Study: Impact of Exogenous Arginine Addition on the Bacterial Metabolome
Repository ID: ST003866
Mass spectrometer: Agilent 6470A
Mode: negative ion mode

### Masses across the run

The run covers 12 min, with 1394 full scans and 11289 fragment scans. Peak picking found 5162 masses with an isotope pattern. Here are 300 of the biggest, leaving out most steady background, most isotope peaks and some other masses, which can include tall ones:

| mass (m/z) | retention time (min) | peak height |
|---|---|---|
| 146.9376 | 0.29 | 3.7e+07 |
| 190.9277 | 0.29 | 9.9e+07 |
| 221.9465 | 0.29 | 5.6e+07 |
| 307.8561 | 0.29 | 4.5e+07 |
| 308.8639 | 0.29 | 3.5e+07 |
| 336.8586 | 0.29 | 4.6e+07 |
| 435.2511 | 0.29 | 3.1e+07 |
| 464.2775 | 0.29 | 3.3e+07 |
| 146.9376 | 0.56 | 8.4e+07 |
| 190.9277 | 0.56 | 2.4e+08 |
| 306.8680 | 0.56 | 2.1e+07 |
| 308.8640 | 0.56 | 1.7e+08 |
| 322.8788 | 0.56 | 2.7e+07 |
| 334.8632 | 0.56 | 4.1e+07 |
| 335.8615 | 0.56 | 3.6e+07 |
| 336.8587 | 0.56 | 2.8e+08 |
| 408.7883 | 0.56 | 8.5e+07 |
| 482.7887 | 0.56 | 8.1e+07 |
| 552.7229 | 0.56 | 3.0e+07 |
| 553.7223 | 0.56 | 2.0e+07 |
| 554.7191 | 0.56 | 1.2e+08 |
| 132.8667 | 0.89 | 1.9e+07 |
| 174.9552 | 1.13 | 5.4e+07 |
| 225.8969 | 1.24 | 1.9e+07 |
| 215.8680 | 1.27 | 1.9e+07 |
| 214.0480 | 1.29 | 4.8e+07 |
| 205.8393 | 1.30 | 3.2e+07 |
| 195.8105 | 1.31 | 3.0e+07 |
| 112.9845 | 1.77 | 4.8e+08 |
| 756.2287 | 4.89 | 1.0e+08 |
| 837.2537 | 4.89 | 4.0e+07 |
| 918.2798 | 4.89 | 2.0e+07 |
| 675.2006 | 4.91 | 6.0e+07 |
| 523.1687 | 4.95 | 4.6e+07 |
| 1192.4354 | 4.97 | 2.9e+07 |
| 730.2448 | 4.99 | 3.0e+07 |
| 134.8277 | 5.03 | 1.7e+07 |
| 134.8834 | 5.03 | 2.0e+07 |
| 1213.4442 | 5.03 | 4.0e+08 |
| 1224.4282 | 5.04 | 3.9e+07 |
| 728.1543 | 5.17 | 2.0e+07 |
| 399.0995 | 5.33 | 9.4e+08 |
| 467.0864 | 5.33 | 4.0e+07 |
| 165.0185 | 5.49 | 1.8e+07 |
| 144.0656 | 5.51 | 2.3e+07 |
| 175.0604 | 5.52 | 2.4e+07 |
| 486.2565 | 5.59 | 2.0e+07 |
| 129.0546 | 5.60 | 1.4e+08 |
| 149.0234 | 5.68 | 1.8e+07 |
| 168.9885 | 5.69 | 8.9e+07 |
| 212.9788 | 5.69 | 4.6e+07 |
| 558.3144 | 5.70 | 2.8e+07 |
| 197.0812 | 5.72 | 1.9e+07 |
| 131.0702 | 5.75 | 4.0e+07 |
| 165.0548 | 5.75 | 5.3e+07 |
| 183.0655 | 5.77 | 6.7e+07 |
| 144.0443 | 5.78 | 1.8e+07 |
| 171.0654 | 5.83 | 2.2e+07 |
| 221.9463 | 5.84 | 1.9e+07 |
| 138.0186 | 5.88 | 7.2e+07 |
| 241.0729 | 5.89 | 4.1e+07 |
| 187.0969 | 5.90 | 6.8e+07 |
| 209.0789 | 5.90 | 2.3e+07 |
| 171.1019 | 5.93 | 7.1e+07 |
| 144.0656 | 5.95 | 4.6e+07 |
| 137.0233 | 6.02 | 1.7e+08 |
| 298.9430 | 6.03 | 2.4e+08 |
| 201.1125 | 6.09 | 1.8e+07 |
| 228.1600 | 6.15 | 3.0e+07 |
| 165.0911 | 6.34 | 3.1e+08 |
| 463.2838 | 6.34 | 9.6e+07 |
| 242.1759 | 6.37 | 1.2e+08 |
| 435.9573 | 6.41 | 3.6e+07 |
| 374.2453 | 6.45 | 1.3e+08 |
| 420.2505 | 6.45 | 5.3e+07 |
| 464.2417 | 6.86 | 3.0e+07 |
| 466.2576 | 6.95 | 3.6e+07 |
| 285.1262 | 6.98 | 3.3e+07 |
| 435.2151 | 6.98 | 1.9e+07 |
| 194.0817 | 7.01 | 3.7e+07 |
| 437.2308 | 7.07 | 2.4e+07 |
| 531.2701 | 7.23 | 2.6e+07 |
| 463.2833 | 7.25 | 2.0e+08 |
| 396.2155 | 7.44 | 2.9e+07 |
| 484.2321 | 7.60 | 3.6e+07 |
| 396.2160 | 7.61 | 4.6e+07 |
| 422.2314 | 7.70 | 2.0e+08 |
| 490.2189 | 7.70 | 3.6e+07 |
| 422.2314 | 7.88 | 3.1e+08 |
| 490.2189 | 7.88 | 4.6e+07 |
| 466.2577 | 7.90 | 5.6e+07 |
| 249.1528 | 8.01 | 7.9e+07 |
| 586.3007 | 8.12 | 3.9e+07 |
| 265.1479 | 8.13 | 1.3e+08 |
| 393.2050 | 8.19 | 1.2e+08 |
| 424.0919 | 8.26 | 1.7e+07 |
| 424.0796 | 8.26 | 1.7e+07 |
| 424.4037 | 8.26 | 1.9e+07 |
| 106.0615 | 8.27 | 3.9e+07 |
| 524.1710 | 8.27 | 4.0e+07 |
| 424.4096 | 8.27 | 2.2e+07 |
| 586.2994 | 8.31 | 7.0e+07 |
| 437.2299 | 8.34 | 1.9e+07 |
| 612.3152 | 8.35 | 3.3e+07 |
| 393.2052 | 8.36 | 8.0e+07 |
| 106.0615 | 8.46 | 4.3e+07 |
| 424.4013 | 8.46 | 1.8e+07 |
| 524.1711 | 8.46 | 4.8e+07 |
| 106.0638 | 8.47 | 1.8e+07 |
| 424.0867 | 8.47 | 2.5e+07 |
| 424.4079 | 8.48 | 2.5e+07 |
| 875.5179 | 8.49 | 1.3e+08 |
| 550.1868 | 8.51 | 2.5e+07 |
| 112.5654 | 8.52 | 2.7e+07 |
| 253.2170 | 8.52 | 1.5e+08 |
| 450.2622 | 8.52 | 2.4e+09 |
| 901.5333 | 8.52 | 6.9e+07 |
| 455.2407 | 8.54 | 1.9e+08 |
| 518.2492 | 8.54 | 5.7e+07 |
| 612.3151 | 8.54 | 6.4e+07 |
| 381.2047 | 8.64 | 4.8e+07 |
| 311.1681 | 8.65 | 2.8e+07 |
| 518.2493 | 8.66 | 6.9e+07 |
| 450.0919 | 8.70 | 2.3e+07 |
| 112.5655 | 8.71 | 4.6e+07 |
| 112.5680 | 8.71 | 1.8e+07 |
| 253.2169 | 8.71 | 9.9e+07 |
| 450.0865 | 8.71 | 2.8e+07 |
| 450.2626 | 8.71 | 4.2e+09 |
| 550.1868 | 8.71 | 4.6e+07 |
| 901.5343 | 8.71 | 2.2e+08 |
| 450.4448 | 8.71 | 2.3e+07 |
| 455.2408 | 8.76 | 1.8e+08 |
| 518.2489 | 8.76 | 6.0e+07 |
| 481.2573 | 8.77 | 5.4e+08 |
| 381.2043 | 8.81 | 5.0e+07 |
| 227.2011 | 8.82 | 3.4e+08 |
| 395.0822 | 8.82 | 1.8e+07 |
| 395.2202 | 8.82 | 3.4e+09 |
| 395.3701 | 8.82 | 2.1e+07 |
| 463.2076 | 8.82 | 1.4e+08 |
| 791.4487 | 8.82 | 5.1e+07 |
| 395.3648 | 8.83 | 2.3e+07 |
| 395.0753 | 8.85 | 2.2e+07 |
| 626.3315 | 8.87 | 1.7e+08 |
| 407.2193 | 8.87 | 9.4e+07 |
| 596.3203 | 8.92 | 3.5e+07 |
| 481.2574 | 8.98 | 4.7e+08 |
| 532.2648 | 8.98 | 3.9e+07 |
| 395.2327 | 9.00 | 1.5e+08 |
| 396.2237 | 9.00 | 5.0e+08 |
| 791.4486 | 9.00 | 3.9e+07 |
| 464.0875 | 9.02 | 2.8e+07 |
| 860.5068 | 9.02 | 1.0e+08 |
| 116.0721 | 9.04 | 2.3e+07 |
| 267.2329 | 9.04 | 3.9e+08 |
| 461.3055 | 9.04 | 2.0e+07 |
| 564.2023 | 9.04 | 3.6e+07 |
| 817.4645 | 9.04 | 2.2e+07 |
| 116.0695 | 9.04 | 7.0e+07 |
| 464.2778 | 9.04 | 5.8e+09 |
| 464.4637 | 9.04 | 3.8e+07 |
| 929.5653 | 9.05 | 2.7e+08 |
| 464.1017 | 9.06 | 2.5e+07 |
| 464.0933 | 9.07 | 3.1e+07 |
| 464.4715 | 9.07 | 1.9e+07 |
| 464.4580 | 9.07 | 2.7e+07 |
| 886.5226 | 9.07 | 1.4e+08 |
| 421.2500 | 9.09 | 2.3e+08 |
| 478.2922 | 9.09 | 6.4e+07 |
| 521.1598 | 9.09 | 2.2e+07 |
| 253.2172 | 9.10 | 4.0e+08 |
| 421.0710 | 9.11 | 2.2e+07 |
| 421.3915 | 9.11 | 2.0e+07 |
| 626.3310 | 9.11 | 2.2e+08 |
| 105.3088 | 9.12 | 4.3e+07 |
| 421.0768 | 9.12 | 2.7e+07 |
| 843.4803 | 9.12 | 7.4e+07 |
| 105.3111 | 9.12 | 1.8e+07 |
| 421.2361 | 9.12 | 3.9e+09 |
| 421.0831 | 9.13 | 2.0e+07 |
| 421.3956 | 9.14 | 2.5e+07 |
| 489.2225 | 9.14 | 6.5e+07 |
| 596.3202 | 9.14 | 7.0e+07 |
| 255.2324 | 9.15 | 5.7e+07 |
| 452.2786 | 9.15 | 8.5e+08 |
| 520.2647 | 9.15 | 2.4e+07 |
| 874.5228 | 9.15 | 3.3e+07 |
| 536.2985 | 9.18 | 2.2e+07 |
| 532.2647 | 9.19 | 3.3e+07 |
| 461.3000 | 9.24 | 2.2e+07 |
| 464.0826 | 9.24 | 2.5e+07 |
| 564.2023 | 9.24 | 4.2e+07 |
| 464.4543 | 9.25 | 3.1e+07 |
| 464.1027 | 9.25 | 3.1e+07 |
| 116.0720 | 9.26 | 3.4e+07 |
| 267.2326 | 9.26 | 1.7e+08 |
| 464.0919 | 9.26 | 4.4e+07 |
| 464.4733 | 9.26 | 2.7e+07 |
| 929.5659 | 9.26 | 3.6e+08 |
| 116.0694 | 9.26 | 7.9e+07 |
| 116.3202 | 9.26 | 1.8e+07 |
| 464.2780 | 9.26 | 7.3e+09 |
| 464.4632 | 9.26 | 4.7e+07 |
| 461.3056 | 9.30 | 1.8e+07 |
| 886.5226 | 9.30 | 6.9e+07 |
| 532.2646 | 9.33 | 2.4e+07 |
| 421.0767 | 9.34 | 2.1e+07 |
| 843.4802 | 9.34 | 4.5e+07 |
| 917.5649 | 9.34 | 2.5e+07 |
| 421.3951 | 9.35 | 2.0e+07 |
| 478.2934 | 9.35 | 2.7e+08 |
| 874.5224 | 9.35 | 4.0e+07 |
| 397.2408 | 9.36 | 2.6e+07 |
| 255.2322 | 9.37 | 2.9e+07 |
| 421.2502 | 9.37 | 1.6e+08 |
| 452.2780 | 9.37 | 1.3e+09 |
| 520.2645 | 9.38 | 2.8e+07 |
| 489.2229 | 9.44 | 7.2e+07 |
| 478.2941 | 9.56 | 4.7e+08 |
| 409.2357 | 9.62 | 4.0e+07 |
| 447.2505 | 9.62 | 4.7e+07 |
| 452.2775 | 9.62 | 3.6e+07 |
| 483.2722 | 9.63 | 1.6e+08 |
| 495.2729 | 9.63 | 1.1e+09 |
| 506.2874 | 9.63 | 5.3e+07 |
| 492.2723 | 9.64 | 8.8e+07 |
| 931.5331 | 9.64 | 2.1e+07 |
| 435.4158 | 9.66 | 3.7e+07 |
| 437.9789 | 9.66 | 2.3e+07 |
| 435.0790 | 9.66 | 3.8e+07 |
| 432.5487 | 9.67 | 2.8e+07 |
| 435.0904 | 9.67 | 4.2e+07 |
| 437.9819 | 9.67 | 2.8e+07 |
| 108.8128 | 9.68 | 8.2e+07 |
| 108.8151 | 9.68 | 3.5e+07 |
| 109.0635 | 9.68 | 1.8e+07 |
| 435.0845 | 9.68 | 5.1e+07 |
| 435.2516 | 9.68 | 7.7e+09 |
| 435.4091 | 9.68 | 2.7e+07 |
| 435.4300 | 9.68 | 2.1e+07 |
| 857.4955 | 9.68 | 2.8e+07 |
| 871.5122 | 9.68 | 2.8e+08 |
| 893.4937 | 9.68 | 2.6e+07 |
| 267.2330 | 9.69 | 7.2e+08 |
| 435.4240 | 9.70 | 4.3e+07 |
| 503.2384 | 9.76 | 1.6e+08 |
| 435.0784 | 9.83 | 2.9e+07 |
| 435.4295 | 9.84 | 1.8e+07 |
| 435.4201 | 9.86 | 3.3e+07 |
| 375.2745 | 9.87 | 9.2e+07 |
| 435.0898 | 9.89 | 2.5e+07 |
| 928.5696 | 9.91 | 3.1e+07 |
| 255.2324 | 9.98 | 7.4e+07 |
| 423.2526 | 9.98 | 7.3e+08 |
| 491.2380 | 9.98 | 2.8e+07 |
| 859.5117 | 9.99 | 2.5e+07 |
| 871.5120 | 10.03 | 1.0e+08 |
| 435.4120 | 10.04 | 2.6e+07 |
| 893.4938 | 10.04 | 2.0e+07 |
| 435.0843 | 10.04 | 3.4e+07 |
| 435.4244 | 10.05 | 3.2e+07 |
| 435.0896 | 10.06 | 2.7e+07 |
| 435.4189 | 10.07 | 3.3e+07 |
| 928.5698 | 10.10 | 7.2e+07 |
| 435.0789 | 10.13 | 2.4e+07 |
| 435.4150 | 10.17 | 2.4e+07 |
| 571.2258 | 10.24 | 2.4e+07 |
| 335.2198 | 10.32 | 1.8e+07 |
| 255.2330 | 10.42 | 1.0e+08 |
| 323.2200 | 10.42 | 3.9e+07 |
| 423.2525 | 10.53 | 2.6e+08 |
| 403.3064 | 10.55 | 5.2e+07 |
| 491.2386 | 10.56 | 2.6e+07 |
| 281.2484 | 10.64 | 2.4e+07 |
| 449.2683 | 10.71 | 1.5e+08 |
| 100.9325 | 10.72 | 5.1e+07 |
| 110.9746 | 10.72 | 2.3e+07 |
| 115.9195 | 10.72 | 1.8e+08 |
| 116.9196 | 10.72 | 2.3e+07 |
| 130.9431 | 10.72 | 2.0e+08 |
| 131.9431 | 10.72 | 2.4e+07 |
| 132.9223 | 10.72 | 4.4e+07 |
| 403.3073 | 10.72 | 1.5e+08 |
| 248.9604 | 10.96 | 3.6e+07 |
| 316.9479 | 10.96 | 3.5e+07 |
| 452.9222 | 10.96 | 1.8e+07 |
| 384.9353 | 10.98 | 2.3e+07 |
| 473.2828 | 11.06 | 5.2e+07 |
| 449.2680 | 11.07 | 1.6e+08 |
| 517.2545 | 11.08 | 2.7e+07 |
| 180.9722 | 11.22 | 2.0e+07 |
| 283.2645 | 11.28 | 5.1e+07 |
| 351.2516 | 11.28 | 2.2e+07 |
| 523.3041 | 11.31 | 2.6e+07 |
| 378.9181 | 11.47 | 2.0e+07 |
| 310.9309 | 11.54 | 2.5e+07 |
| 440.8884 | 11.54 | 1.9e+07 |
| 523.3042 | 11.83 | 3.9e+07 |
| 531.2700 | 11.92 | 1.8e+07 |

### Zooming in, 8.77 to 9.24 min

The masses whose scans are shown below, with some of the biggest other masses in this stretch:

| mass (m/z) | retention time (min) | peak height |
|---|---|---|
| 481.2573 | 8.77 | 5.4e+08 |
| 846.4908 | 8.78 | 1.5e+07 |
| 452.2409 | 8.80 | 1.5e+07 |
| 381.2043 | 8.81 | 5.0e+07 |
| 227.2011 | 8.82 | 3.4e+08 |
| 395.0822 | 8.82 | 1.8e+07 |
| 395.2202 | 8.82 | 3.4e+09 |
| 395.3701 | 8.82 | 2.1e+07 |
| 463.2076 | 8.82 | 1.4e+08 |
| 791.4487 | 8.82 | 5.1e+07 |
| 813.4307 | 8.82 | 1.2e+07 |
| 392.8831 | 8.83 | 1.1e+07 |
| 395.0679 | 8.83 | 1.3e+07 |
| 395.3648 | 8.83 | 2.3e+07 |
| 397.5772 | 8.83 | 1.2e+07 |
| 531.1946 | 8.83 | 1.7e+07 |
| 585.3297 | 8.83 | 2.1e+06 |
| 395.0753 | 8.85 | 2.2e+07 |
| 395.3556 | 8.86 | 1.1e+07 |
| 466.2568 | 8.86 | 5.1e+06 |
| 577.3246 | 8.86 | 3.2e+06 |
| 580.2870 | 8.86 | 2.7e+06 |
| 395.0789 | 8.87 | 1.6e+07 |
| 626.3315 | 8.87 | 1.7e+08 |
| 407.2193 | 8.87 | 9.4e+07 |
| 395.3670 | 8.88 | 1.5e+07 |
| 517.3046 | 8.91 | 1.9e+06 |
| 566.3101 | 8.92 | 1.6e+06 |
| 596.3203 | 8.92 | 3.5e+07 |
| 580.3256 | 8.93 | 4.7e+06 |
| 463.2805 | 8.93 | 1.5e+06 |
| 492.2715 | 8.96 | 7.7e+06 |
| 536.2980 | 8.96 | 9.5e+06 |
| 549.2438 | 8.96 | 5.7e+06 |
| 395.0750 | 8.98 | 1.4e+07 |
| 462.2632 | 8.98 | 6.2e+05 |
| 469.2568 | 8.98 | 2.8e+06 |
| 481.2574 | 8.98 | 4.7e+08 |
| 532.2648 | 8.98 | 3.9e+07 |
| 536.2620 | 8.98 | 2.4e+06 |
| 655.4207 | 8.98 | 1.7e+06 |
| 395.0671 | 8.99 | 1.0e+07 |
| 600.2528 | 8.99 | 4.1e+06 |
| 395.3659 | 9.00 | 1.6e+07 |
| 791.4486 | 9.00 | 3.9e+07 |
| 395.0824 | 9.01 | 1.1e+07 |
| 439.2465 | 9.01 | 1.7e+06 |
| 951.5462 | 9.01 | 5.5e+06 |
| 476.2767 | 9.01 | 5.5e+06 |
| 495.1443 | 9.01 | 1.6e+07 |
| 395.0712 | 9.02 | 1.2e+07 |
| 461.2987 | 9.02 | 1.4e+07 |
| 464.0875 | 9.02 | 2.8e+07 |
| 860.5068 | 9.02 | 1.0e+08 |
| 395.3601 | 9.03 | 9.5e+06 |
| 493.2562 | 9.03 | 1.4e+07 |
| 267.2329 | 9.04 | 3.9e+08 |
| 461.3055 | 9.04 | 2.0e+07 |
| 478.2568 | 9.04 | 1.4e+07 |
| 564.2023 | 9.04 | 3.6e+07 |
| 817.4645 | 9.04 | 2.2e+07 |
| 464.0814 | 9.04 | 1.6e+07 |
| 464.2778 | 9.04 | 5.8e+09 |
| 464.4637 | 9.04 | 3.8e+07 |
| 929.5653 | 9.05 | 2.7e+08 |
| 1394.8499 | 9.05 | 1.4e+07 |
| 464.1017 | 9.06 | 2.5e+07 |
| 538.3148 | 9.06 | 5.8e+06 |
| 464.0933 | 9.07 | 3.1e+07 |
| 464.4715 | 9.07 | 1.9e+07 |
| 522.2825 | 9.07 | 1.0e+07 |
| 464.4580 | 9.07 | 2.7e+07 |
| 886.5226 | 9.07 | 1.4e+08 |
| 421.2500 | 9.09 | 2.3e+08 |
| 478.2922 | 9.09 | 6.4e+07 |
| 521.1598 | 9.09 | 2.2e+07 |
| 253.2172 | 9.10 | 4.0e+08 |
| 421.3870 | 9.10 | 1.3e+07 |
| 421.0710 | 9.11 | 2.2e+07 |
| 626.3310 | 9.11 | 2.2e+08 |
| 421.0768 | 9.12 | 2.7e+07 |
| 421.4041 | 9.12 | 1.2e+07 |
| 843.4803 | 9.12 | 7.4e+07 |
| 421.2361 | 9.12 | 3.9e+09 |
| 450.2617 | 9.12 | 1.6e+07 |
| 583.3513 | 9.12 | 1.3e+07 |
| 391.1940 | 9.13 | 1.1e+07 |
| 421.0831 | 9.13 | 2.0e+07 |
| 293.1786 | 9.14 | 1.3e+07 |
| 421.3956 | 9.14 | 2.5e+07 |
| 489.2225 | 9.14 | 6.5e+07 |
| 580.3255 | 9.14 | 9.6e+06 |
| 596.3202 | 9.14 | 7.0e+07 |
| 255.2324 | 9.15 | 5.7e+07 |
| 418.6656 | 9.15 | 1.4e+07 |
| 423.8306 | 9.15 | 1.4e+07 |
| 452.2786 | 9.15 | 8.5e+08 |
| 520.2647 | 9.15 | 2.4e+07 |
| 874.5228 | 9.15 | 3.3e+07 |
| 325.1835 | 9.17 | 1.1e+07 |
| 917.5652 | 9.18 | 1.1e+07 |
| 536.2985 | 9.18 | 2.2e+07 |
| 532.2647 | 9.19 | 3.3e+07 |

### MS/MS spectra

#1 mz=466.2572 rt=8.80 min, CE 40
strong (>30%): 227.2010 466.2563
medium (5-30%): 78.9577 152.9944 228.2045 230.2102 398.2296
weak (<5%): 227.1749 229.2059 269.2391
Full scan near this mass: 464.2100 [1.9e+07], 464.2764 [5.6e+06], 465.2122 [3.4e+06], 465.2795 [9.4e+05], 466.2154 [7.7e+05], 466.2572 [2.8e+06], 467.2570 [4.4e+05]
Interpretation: Tentatively the lipid PE 16:0 (C21H42NO8P, [M-H]-).
Peaks: 466.2563: C21H41NO8P- (precursor); 398.2296: C17H37NO7P- (C4H4O lost); 230.2102: C13H28NO2-; 227.2010: C14H27O2-; 152.9944: C3H6O5P-; 78.9577: O3P-

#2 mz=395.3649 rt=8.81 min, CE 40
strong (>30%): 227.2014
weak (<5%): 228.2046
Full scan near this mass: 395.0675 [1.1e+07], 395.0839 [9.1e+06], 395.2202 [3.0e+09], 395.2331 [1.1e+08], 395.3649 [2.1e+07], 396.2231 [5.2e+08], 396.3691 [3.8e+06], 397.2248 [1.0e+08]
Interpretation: Candidate ion formulas, none certain: C24H47N2O2- 0.37. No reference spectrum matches. The spectrum may be mixed.

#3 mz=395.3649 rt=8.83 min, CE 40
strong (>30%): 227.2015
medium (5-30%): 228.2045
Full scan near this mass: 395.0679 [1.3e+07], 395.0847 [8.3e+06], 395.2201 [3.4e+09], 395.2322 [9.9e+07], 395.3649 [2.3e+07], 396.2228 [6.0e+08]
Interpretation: Candidate ion formulas, none certain: C24H47N2O2- 0.35. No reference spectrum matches. The spectrum may be mixed.

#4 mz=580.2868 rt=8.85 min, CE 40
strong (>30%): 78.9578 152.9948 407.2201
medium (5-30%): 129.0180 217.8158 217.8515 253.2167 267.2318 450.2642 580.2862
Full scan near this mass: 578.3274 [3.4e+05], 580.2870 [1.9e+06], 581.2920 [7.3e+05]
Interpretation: Likely formula C26H48NO11P ([M-H]-, ion C26H47NO11P-).
Peaks: 580.2862: C26H47NO11P- (precursor); 407.2201: C19H36O7P- (C7H11NO4 lost); 267.2318: C17H31O2-; 253.2167: C16H29O2-; 152.9948: C3H6O5P-; 129.0180: C5H5O4-; 78.9578: O3P-

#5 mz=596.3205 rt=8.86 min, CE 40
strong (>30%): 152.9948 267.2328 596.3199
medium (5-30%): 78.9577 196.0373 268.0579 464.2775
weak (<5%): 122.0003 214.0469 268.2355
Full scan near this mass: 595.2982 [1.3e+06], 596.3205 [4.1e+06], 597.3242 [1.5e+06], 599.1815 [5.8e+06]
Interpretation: Likely formula C27H52NO11P ([M-H]-, ion C27H51NO11P-). Likely class: Glycerophospholipids.
Peaks: 596.3199: C27H51NO11P- (precursor); 464.2775: C22H43NO7P- (C5H8O4 lost); 268.0579: C8H15NO7P-; 267.2328: C17H31O2-; 196.0373: C5H11NO5P-; 152.9948: C3H6O5P-; 122.0003: C2H5NO3P-; 78.9577: O3P-

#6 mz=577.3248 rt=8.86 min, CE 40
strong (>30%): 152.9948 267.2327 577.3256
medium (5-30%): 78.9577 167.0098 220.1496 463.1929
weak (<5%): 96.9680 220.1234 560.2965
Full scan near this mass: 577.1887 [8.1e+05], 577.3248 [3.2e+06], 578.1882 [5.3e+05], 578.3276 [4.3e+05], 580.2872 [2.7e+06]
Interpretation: Best ion formula, uncertain: C27H50N2O9P-.
Peaks: 577.3256: C27H50N2O9P- (precursor); 560.2965: C27H47NO9P- (NH3 lost); 463.1929: C20H34NO9P-•; 267.2327: C17H31O2-; 152.9948: C3H6O5P-; 96.9680: H2O4P-; 78.9577: O3P-

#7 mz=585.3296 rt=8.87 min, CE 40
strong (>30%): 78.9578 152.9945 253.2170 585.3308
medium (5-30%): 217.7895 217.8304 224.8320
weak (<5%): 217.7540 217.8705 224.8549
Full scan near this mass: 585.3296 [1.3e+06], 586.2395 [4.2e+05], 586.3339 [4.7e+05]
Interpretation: Candidate ion formulas, none certain: C29H50N2O8P- 0.14. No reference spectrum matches.

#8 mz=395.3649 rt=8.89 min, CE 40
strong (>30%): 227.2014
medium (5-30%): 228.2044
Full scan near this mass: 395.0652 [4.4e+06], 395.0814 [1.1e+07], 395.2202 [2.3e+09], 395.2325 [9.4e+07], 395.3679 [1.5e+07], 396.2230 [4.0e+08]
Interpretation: Candidate ion formulas, none certain: C24H47N2O2- 0.35. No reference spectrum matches. The spectrum may be mixed.

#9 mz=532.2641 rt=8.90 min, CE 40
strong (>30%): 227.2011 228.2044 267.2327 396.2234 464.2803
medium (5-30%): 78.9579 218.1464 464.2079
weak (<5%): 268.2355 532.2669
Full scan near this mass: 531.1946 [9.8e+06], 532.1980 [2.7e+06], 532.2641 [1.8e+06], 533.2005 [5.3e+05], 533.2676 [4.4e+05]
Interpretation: Best ion formula, uncertain: C25H43NO9P-. This ion alone may not settle the call. The spectrum may be mixed.

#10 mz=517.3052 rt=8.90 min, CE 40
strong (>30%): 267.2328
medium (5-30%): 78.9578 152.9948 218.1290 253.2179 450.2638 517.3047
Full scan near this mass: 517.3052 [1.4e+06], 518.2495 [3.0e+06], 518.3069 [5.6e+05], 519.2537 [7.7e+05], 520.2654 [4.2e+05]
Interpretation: Best ion formula, uncertain: C25H46N2O7P-. This ion alone may not settle the call.
Peaks: 517.3047: C25H46N2O7P- (precursor); 267.2328: C17H31O2-; 152.9948: C3H6O5P-; 78.9578: O3P-

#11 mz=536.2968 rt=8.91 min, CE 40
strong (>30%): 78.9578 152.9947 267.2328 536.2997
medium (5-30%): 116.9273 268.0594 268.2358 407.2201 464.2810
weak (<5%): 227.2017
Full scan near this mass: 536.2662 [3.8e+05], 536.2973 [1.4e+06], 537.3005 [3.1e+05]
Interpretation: Likely the lipid LPS 19:1 (C25H48NO9P, [M-H]-).
Peaks: 536.2997: C25H47NO9P- (precursor); 407.2201: C19H36O7P- (C6H11NO2 lost); 267.2328: C17H31O2-; 227.2017: C14H27O2-; 152.9947: C3H6O5P-; 78.9578: O3P-

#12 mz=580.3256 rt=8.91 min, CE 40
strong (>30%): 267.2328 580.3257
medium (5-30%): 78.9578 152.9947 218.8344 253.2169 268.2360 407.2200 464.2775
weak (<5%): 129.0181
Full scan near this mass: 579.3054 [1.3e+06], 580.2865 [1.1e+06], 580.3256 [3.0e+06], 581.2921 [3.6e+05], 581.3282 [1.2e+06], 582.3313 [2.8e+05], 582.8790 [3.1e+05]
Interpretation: Likely formula C27H52NO10P ([M-H]-, ion C27H51NO10P-).
Peaks: 580.3257: C27H51NO10P- (precursor); 464.2775: C22H43NO7P- (C5H8O3 lost); 407.2200: C19H36O7P- (C8H15NO3 lost); 267.2328: C17H31O2-; 253.2169: C16H29O2-; 152.9947: C3H6O5P-; 129.0181: C5H5O4-; 78.9578: O3P-

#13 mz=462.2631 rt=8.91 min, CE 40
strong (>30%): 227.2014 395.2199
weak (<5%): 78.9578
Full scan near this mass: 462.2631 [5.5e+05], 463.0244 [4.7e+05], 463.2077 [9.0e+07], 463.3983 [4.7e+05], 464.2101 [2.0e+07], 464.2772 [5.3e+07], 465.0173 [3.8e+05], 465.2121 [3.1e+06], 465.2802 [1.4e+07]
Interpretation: Best ion formula, uncertain: C22H41NO7P-. This ion alone may not settle the call.
Peaks: 395.2199: C18H36O7P- (C4H5N lost); 227.2014: C14H27O2-

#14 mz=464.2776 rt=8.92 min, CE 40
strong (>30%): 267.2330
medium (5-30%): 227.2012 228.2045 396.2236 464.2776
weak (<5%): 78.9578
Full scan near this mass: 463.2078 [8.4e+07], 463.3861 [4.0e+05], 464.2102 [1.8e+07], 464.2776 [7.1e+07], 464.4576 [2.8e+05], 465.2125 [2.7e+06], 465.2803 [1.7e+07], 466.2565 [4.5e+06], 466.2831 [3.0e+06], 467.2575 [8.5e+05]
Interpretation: Lipid: LPE 17:1 (C22H44NO7P, [M-H]-). Double-bond position and branching are not determined.
Peaks: 464.2776: C22H43NO7P- (precursor); 267.2330: C17H31O2- (C5H12NO5P lost); 227.2012: C14H27O2-; 78.9578: O3P-

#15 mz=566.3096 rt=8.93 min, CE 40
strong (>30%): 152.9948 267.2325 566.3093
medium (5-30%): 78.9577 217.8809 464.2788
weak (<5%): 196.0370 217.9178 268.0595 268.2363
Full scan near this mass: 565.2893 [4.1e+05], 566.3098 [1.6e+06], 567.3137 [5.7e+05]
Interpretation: Tentatively the lipid PE 21:1;O2 (C26H50NO10P, [M-H]-).
Peaks: 566.3093: C26H49NO10P- (precursor); 464.2788: C22H43NO7P- (C4H6O3 lost); 267.2325: C17H31O2-; 196.0370: C5H11NO5P-; 152.9948: C3H6O5P-; 78.9577: O3P-

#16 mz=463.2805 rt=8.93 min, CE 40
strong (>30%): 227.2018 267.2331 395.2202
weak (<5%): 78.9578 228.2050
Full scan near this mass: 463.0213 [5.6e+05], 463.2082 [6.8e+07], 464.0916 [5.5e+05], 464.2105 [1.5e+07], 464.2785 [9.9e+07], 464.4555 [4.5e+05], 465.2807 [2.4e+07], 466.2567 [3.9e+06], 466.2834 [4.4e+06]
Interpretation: Likely formula C23H45O7P ([M-H]-, ion C23H44O7P-). A better scan would help confirm this. The spectrum may be mixed.
Peaks: 395.2202: C18H36O7P- (C5H8 lost); 267.2331: C17H31O2- (C6H13O5P lost); 227.2018: C14H27O2-; 78.9578: O3P-

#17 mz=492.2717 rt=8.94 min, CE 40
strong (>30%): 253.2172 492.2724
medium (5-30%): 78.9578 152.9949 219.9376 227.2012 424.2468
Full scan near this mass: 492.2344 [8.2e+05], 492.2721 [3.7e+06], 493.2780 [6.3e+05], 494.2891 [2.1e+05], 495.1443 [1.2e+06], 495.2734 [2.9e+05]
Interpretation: Likely the lipid PE 18:1 (C23H44NO8P, [M-H]-).
Peaks: 492.2724: C23H43NO8P- (precursor); 424.2468: C19H39NO7P- (C4H4O lost); 253.2172: C16H29O2-; 227.2012: C14H27O2-; 152.9949: C3H6O5P-; 78.9578: O3P-

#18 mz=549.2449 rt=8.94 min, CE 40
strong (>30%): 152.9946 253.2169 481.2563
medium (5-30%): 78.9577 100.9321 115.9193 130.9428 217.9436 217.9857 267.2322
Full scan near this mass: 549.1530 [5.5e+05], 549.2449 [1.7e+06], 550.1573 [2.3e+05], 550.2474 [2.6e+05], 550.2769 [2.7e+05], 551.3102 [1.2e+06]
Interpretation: Likely the lipid LPG 16:1 (C22H43O9P, [M-H+HCOONa]-). This ion alone may not settle the call.
Peaks: 481.2563: C22H42O9P- (CHNaO2 lost); 267.2322: C17H31O2-; 253.2169: C16H29O2-; 78.9577: O3P-

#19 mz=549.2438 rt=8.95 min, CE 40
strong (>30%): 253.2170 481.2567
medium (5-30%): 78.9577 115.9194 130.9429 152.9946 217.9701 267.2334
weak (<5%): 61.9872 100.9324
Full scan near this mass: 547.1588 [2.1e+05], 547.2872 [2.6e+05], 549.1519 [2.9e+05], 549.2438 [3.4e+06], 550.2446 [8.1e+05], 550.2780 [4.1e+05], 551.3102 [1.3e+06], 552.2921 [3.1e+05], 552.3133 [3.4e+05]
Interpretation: Likely the lipid LPG 16:1 (C22H43O9P, [M-H+HCOONa]-). This ion alone may not settle the call.
Peaks: 481.2567: C22H42O9P- (CHNaO2 lost); 253.2170: C16H29O2-; 78.9577: O3P-

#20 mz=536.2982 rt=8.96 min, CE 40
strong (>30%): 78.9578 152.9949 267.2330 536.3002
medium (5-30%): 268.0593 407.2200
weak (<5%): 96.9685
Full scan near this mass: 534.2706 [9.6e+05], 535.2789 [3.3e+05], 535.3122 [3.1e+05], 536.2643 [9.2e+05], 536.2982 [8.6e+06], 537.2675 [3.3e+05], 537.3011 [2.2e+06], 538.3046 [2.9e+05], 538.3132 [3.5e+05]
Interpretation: Likely the lipid LPS 19:1 (C25H48NO9P, [M-H]-).
Peaks: 536.3002: C25H47NO9P- (precursor); 407.2200: C19H36O7P- (C6H11NO2 lost); 267.2330: C17H31O2-; 152.9949: C3H6O5P-; 78.9578: O3P-

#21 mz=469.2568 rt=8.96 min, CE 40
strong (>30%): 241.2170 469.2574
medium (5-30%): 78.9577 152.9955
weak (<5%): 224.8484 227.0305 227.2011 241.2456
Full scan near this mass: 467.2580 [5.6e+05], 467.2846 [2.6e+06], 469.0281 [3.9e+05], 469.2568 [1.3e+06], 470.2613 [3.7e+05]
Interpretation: lysophosphatidylglycerol; LPG 15:0; C21H43O9P; [M-H]-.
Peaks: 469.2574: C21H42O9P- (precursor); 241.2170: C15H29O2-; 152.9955: C3H6O5P-; 78.9577: O3P-

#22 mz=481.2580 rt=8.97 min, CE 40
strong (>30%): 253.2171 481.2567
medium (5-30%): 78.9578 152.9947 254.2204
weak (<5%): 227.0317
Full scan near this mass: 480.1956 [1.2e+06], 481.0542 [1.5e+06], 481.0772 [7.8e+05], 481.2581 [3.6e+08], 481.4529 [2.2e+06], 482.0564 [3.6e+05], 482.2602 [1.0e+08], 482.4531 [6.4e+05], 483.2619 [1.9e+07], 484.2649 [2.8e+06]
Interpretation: Comes out with scan 18, and the two masses fit one molecule, C22H43O9P, as [M-H+HCOONa]- there and [M-H]- here. [M-H]- of LPG 16:1, C22H43O9P (rule-based lipid annotation).
Peaks: 481.2567: C22H42O9P- (precursor); 253.2171: C16H29O2-; 152.9947: C3H6O5P-; 78.9578: O3P-

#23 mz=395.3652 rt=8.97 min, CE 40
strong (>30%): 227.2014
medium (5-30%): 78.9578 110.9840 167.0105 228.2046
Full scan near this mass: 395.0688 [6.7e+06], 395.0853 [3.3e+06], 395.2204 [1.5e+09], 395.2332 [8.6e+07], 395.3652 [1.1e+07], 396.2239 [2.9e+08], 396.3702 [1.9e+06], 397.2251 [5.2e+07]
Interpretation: Candidate ion formulas, none certain: C24H47N2O2- 0.36. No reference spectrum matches. The spectrum may be mixed.

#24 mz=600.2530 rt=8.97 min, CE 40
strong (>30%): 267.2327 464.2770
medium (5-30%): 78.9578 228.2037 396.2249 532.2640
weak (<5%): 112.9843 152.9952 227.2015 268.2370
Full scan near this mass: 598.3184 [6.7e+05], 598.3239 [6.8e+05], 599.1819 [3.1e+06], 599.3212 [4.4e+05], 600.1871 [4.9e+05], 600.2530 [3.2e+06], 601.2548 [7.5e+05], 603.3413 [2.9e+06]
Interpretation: Likely formula C26H46NO11P ([M+Na-2H]-, ion C26H44NNaO11P-). Likely class: Glycerophospholipids. This ion alone may not settle the call.
Peaks: 464.2770: C22H43NO7P- (C4HNaO4 lost); 396.2249: C19H36NNaO4P-; 267.2327: C17H31O2-; 227.2015: C14H27O2-; 112.9843: C2H2NaO4-; 78.9578: O3P-

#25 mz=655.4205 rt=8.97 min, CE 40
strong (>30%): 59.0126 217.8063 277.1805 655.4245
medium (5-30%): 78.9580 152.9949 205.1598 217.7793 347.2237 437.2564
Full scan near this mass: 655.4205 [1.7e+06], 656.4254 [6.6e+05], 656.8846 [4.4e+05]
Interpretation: Formula: undetermined. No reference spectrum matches.

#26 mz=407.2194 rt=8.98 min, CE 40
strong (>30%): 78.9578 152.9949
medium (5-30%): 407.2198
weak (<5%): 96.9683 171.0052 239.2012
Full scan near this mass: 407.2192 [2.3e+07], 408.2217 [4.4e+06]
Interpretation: Composition C19H36O7P-; not identified further.
Peaks: 407.2198: C19H36O7P- (precursor); 239.2012: C15H27O2- (C4H9O5P lost); 152.9949: C3H6O5P-; 96.9683: H2O4P-; 78.9578: O3P-

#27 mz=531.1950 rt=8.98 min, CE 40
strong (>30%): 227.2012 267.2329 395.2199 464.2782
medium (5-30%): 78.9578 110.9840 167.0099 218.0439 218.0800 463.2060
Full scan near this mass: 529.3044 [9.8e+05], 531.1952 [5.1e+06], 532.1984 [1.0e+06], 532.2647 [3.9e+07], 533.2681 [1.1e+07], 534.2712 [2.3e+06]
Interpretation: Candidate ion formulas, none certain: C19H36N2O13P- 0.11. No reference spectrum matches.

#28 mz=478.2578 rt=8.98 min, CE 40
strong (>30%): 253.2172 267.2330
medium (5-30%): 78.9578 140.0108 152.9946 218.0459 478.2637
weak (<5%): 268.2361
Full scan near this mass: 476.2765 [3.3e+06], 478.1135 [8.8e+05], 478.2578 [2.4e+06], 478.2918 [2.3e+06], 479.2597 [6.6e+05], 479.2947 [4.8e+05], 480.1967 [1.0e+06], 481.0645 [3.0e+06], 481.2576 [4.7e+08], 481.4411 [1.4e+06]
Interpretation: Likely formula C22H42NO8P ([M-H]-, ion C22H41NO8P-). The spectrum may be mixed.
Peaks: 267.2330: C17H31O2-; 253.2172: C16H29O2-; 218.0459: C11H8NO4-; 152.9946: C3H6O5P-; 140.0108: C2H7NO4P-; 78.9578: O3P-
Structure candidates for C22H42NO8P [M-H]-, most likely first: 0.09 CCCCCCC=CCCCCCCCC(=O)OCCCOP(=O)(O)OCC(N)C(=O)O; 0.05 CCCCCCC=CCCCCCCCC(=O)OCC(O)COP(=O)(O)OCCNC=O (in silico); 0.04 CCCCCC=CCCCCCCCC(=O)NCCOP(=O)(O)OCC(O)COC(C)=O; 0.04 CCCCC=CCCCCCCCC(=O)NCCOP(=O)(O)OCC(O)COC(=O)CC; 0.03 CCCC=CCCCCCCCC(=O)NCCOP(=O)(O)OCC(O)COC(=O)CCC; 0.75 other

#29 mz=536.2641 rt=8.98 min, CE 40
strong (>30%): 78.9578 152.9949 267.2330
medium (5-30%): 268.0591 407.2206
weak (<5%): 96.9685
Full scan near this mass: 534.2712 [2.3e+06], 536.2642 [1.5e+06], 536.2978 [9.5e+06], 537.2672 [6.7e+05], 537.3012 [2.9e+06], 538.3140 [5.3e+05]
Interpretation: Likely the lipid PS 18:1 (C24H44NO10P, [M-H]-). The spectrum may be mixed.
Peaks: 267.2330: C17H31O2-; 152.9949: C3H6O5P-; 78.9578: O3P-

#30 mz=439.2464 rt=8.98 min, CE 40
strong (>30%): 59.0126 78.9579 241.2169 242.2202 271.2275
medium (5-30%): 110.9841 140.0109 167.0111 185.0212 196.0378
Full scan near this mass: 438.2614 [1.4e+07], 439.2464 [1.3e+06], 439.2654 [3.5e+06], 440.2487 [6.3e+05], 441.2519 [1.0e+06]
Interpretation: Best ion formula, uncertain: C20H40O8P-. This ion alone may not settle the call. The spectrum may be mixed.
Peaks: 271.2275: C16H31O3- (C4H9O5P lost); 241.2169: C15H29O2- (C5H11O6P lost); 185.0212: C4H10O6P-; 167.0111: C4H8O5P-; 110.9841: CH4O4P-; 78.9579: O3P-; 59.0126: C2H3O2-

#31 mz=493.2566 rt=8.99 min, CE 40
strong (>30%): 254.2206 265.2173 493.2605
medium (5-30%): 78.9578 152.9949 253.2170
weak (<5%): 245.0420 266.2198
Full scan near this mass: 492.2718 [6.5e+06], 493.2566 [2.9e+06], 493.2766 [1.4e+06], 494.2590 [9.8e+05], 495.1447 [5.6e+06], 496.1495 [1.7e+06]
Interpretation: lysophosphatidylglycerol; LPG 17:2; C23H43O9P; [M-H]-. The chain is known only by its carbons and double bonds.
Peaks: 265.2173: C17H29O2-; 253.2170: C16H29O2-; 152.9949: C3H6O5P-; 78.9578: O3P-

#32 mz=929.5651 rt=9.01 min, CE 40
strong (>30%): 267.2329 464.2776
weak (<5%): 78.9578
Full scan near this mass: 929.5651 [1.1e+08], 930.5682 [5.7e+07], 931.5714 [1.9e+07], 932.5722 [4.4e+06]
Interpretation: Appears at about the same time as scan 14, and together they fit one molecule, C22H44NO7P, as [M-H]- there and [2M-H]- here. So this ion is probably C44H87N2O14P2-.
Peaks: 267.2329: C17H31O2-

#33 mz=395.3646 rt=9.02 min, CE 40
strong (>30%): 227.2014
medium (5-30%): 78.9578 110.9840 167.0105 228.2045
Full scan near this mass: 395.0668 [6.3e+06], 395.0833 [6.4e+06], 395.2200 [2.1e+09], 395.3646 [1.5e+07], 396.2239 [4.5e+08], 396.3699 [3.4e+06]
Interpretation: Candidate ion formulas, none certain: C24H47N2O2- 0.34. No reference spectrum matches. The spectrum may be mixed.

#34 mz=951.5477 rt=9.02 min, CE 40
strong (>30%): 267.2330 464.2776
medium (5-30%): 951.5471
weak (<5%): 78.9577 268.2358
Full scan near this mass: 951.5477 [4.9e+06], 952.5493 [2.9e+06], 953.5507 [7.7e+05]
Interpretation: Best ion formula, uncertain: C44H86N2NaO14P2-. This ion alone may not settle the call.
Peaks: 951.5471: C44H86N2NaO14P2- (precursor); 267.2330: C17H31O2-; 78.9577: O3P-

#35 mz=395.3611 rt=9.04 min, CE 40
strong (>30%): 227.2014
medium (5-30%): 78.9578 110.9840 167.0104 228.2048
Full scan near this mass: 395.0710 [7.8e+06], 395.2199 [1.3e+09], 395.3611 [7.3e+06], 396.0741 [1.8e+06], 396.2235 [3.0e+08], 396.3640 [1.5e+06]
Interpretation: Candidate ion formulas, none certain: C24H47N2O2- 0.16. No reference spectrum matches. The spectrum may be mixed.

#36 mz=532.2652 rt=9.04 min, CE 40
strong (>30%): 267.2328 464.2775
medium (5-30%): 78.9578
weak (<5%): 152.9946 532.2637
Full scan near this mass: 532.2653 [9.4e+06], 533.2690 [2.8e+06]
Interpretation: Best ion formula, uncertain: C25H43NO9P-. This ion alone may not settle the call.
Peaks: 532.2637: C25H43NO9P- (precursor); 267.2328: C17H31O2-; 78.9578: O3P-

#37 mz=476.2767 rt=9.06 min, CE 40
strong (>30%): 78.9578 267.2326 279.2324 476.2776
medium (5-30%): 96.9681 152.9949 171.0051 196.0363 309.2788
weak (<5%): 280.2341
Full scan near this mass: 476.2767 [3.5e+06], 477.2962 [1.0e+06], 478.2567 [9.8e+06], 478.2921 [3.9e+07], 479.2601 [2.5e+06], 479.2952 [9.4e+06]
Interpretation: [M-H]- of LPE 18:2, C23H44NO7P (rule-based lipid annotation).
Peaks: 476.2776: C23H43NO7P- (precursor); 279.2324: C18H31O2- (C5H12NO5P lost); 267.2326: C17H31O2-; 196.0363: C5H11NO5P-; 171.0051: C3H8O6P-; 152.9949: C3H6O5P-; 96.9681: H2O4P-; 78.9578: O3P-

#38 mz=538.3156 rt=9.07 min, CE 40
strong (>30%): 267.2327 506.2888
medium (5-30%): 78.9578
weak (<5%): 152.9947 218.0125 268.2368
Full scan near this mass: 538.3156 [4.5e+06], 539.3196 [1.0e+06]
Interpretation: Best ion formula, uncertain: C25H49NO9P-. This ion alone may not settle the call.
Peaks: 506.2888: C24H45NO8P- (CH4O lost); 267.2327: C17H31O2-; 78.9578: O3P-

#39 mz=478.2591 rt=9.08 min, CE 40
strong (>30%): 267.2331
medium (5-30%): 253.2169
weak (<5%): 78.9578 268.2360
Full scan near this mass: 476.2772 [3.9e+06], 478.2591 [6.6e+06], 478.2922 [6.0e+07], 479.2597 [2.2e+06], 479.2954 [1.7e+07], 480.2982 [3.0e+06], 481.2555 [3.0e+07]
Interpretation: Likely formula C22H42NO8P ([M-H]-, ion C22H41NO8P-). A better scan would help confirm this. The spectrum may be mixed.
Peaks: 267.2331: C17H31O2-; 253.2169: C16H29O2-; 78.9578: O3P-
Structure candidates for C22H42NO8P [M-H]-, most likely first: 0.06 CCCCCCC=CCCCCCCCC(=O)OCCCOP(=O)(O)OCC(N)C(=O)O; 0.03 CCCCCCC=CCCCCCCCC(=O)OCC(O)COP(=O)(O)OCCNC=O (in silico); 0.03 CCCCCC=CCCCCCCCC(=O)NCCOP(=O)(O)OCC(O)COC(C)=O; 0.03 CCCCC=CCCCCCCCC(=O)NCCOP(=O)(O)OCC(O)COC(=O)CC; 0.85 other

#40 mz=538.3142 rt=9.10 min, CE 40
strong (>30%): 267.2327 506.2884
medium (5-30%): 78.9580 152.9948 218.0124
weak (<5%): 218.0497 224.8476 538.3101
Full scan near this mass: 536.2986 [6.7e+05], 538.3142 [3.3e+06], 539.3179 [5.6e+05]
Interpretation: Best ion formula, uncertain: C25H49NO9P-. This ion alone may not settle the call.
Peaks: 538.3101: C25H49NO9P- (precursor); 506.2884: C24H45NO8P- (CH4O lost); 267.2327: C17H31O2-; 218.0124: C11H7O3P-•; 152.9948: C3H6O5P-; 78.9580: O3P-

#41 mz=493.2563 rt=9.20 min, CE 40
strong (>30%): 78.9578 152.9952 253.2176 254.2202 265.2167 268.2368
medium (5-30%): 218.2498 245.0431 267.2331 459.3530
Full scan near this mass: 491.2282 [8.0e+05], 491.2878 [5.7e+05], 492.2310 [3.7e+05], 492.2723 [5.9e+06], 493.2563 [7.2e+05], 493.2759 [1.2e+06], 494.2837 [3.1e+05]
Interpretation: Likely formula C23H43O9P ([M-H]-, ion C23H42O9P-). Likely class: Glycerophospholipids. The spectrum may be mixed.
Peaks: 267.2331: C17H31O2-; 265.2167: C17H29O2-; 253.2176: C16H29O2-; 152.9952: C3H6O5P-; 78.9578: O3P-

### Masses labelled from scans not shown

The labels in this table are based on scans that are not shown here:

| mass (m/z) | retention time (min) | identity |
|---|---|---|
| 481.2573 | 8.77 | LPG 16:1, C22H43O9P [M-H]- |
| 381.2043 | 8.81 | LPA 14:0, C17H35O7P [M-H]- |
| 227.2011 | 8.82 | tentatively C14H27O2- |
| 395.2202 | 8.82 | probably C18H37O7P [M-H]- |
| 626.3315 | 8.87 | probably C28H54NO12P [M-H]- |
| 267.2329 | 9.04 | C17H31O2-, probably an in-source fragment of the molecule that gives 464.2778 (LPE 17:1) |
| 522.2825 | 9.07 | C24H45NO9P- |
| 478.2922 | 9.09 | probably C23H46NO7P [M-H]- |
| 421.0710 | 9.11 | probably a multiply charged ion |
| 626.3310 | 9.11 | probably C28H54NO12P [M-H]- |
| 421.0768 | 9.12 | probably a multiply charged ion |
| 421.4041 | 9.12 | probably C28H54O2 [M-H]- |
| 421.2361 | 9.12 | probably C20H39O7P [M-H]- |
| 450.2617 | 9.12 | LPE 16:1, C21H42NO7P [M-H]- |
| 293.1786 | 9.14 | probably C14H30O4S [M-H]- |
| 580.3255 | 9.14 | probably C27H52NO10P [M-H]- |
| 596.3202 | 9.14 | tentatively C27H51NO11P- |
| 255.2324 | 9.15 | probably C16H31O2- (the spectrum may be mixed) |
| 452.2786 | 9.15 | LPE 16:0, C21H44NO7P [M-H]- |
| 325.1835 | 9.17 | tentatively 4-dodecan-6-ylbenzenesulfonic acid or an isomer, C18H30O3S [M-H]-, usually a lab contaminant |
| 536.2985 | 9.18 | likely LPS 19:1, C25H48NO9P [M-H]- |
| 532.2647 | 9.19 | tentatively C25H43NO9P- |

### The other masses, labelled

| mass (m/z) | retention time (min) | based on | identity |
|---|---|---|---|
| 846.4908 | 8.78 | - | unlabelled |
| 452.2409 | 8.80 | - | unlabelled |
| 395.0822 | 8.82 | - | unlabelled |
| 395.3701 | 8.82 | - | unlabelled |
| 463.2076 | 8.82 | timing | probably [M-H+CH3COONa]- of the molecule that gives 381.2043 (LPA 14:0) |
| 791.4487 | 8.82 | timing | probably [2M-H]- of the molecule that gives 395.2202 (C18H37O7P) |
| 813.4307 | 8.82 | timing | probably [2M+Na-2H]- of the molecule that gives 395.2202 (C18H37O7P) |
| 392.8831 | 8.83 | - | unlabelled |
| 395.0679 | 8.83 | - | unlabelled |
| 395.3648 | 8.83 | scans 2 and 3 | unlabelled |
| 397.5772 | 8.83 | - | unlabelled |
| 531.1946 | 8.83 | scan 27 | unlabelled |
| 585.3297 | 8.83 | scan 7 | unlabelled |
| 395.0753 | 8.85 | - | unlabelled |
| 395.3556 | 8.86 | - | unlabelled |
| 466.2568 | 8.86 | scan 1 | tentatively PE 16:0, C21H42NO8P [M-H]- |
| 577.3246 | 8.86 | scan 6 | tentatively C27H50N2O9P- |
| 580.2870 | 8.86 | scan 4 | probably C26H48NO11P [M-H]- |
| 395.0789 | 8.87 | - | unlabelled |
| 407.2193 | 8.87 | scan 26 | C19H36O7P- |
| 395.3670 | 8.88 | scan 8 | unlabelled |
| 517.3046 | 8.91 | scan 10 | tentatively C25H46N2O7P- |
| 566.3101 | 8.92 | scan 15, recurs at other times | tentatively PE 21:1;O2, C26H50NO10P [M-H]- (perhaps background, or a peak's tail) |
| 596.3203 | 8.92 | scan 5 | probably C27H52NO11P [M-H]- |
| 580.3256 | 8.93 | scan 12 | probably C27H52NO10P [M-H]- |
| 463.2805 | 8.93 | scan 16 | probably C23H45O7P [M-H]- (the spectrum may be mixed) |
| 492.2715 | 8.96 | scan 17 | likely PE 18:1, C23H44NO8P [M-H]- |
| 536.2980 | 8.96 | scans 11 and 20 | likely LPS 19:1, C25H48NO9P [M-H]- |
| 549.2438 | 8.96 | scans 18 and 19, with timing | probably [M-H+HCOONa]- of the molecule that gives 481.2574 (LPG 16:1) |
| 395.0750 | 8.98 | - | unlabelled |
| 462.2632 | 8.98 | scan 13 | tentatively C22H41NO7P- |
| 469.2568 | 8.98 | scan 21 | LPG 15:0, C21H43O9P [M-H]- |
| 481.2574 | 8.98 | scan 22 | LPG 16:1, C22H43O9P [M-H]- |
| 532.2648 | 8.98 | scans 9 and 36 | tentatively C25H43NO9P- (the spectrum may be mixed) |
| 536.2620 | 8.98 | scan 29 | likely PS 18:1, C24H44NO10P [M-H]- (the spectrum may be mixed) |
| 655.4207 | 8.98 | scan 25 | unlabelled |
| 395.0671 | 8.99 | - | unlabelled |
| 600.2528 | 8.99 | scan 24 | probably C26H46NO11P [M+Na-2H]- |
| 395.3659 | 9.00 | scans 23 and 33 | unlabelled |
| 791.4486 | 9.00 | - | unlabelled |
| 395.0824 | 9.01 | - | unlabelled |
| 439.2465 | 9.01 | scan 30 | tentatively C20H40O8P- (the spectrum may be mixed) |
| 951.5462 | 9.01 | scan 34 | tentatively C44H86N2NaO14P2- |
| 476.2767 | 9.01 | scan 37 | LPE 18:2, C23H44NO7P [M-H]- |
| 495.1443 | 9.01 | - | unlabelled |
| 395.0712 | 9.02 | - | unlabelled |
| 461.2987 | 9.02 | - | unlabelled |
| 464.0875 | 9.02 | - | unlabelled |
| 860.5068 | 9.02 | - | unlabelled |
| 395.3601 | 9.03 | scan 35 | unlabelled |
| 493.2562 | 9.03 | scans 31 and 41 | LPG 17:2, C23H43O9P [M-H]- |
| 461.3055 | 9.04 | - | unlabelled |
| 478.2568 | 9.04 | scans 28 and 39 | probably C22H42NO8P [M-H]- (the spectrum may be mixed) |
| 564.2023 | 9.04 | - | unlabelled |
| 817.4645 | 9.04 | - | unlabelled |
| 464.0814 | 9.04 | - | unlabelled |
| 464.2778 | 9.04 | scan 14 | LPE 17:1, C22H44NO7P [M-H]- |
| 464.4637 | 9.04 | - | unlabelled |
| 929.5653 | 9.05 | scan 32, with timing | probably [2M-H]- of the molecule that gives 464.2778 (LPE 17:1) |
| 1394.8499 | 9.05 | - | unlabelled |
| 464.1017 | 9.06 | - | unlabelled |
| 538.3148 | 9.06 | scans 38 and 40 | tentatively C25H49NO9P- |
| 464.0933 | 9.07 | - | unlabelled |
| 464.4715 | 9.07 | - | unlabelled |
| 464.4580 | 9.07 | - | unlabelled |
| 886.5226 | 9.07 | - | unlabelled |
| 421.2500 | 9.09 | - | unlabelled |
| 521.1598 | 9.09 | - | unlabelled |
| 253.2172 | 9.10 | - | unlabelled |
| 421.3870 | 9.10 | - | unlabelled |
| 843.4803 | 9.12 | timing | probably [2M-H]- of the molecule that gives 421.2361 (C20H39O7P) |
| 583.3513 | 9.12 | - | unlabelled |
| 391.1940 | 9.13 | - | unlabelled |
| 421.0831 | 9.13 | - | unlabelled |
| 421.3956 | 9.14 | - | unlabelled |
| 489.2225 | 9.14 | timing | probably [M-H+HCOONa]- of the molecule that gives 421.2361 (C20H39O7P) |
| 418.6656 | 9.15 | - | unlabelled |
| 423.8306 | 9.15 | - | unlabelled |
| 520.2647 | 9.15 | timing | probably [M-H+HCOONa]- of the molecule that gives 452.2786 (LPE 16:0) |
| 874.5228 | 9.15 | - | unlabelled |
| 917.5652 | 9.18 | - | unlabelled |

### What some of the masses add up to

- At 8.81 min, 2 masses probably come from one molecule, LPA 14:0 (C17H35O7P): 381.2043 [M-H]- and 463.2076 [M-H+CH3COONa]-.
- At 8.82 min, 3 masses probably come from one molecule, C18H37O7P: 395.2202 [M-H]-, 791.4487 [2M-H]- and 813.4307 [2M+Na-2H]-.
- At 8.98 min, 2 masses probably come from one molecule, LPG 16:1 (C22H43O9P): 481.2574 [M-H]- and 549.2438 [M-H+HCOONa]-.
- At 9.04 min, 3 masses probably come from one molecule, LPE 17:1 (C22H44NO7P): 464.2778 [M-H]-, 929.5653 [2M-H]- and 267.2329 fragment.
- At 9.12 min, 3 masses probably come from one molecule, C20H39O7P: 421.2361 [M-H]-, 489.2225 [M-H+HCOONa]- and 843.4803 [2M-H]-.
- At 9.15 min, 2 masses probably come from one molecule, LPE 16:0 (C21H44NO7P): 452.2786 [M-H]- and 520.2647 [M-H+HCOONa]-.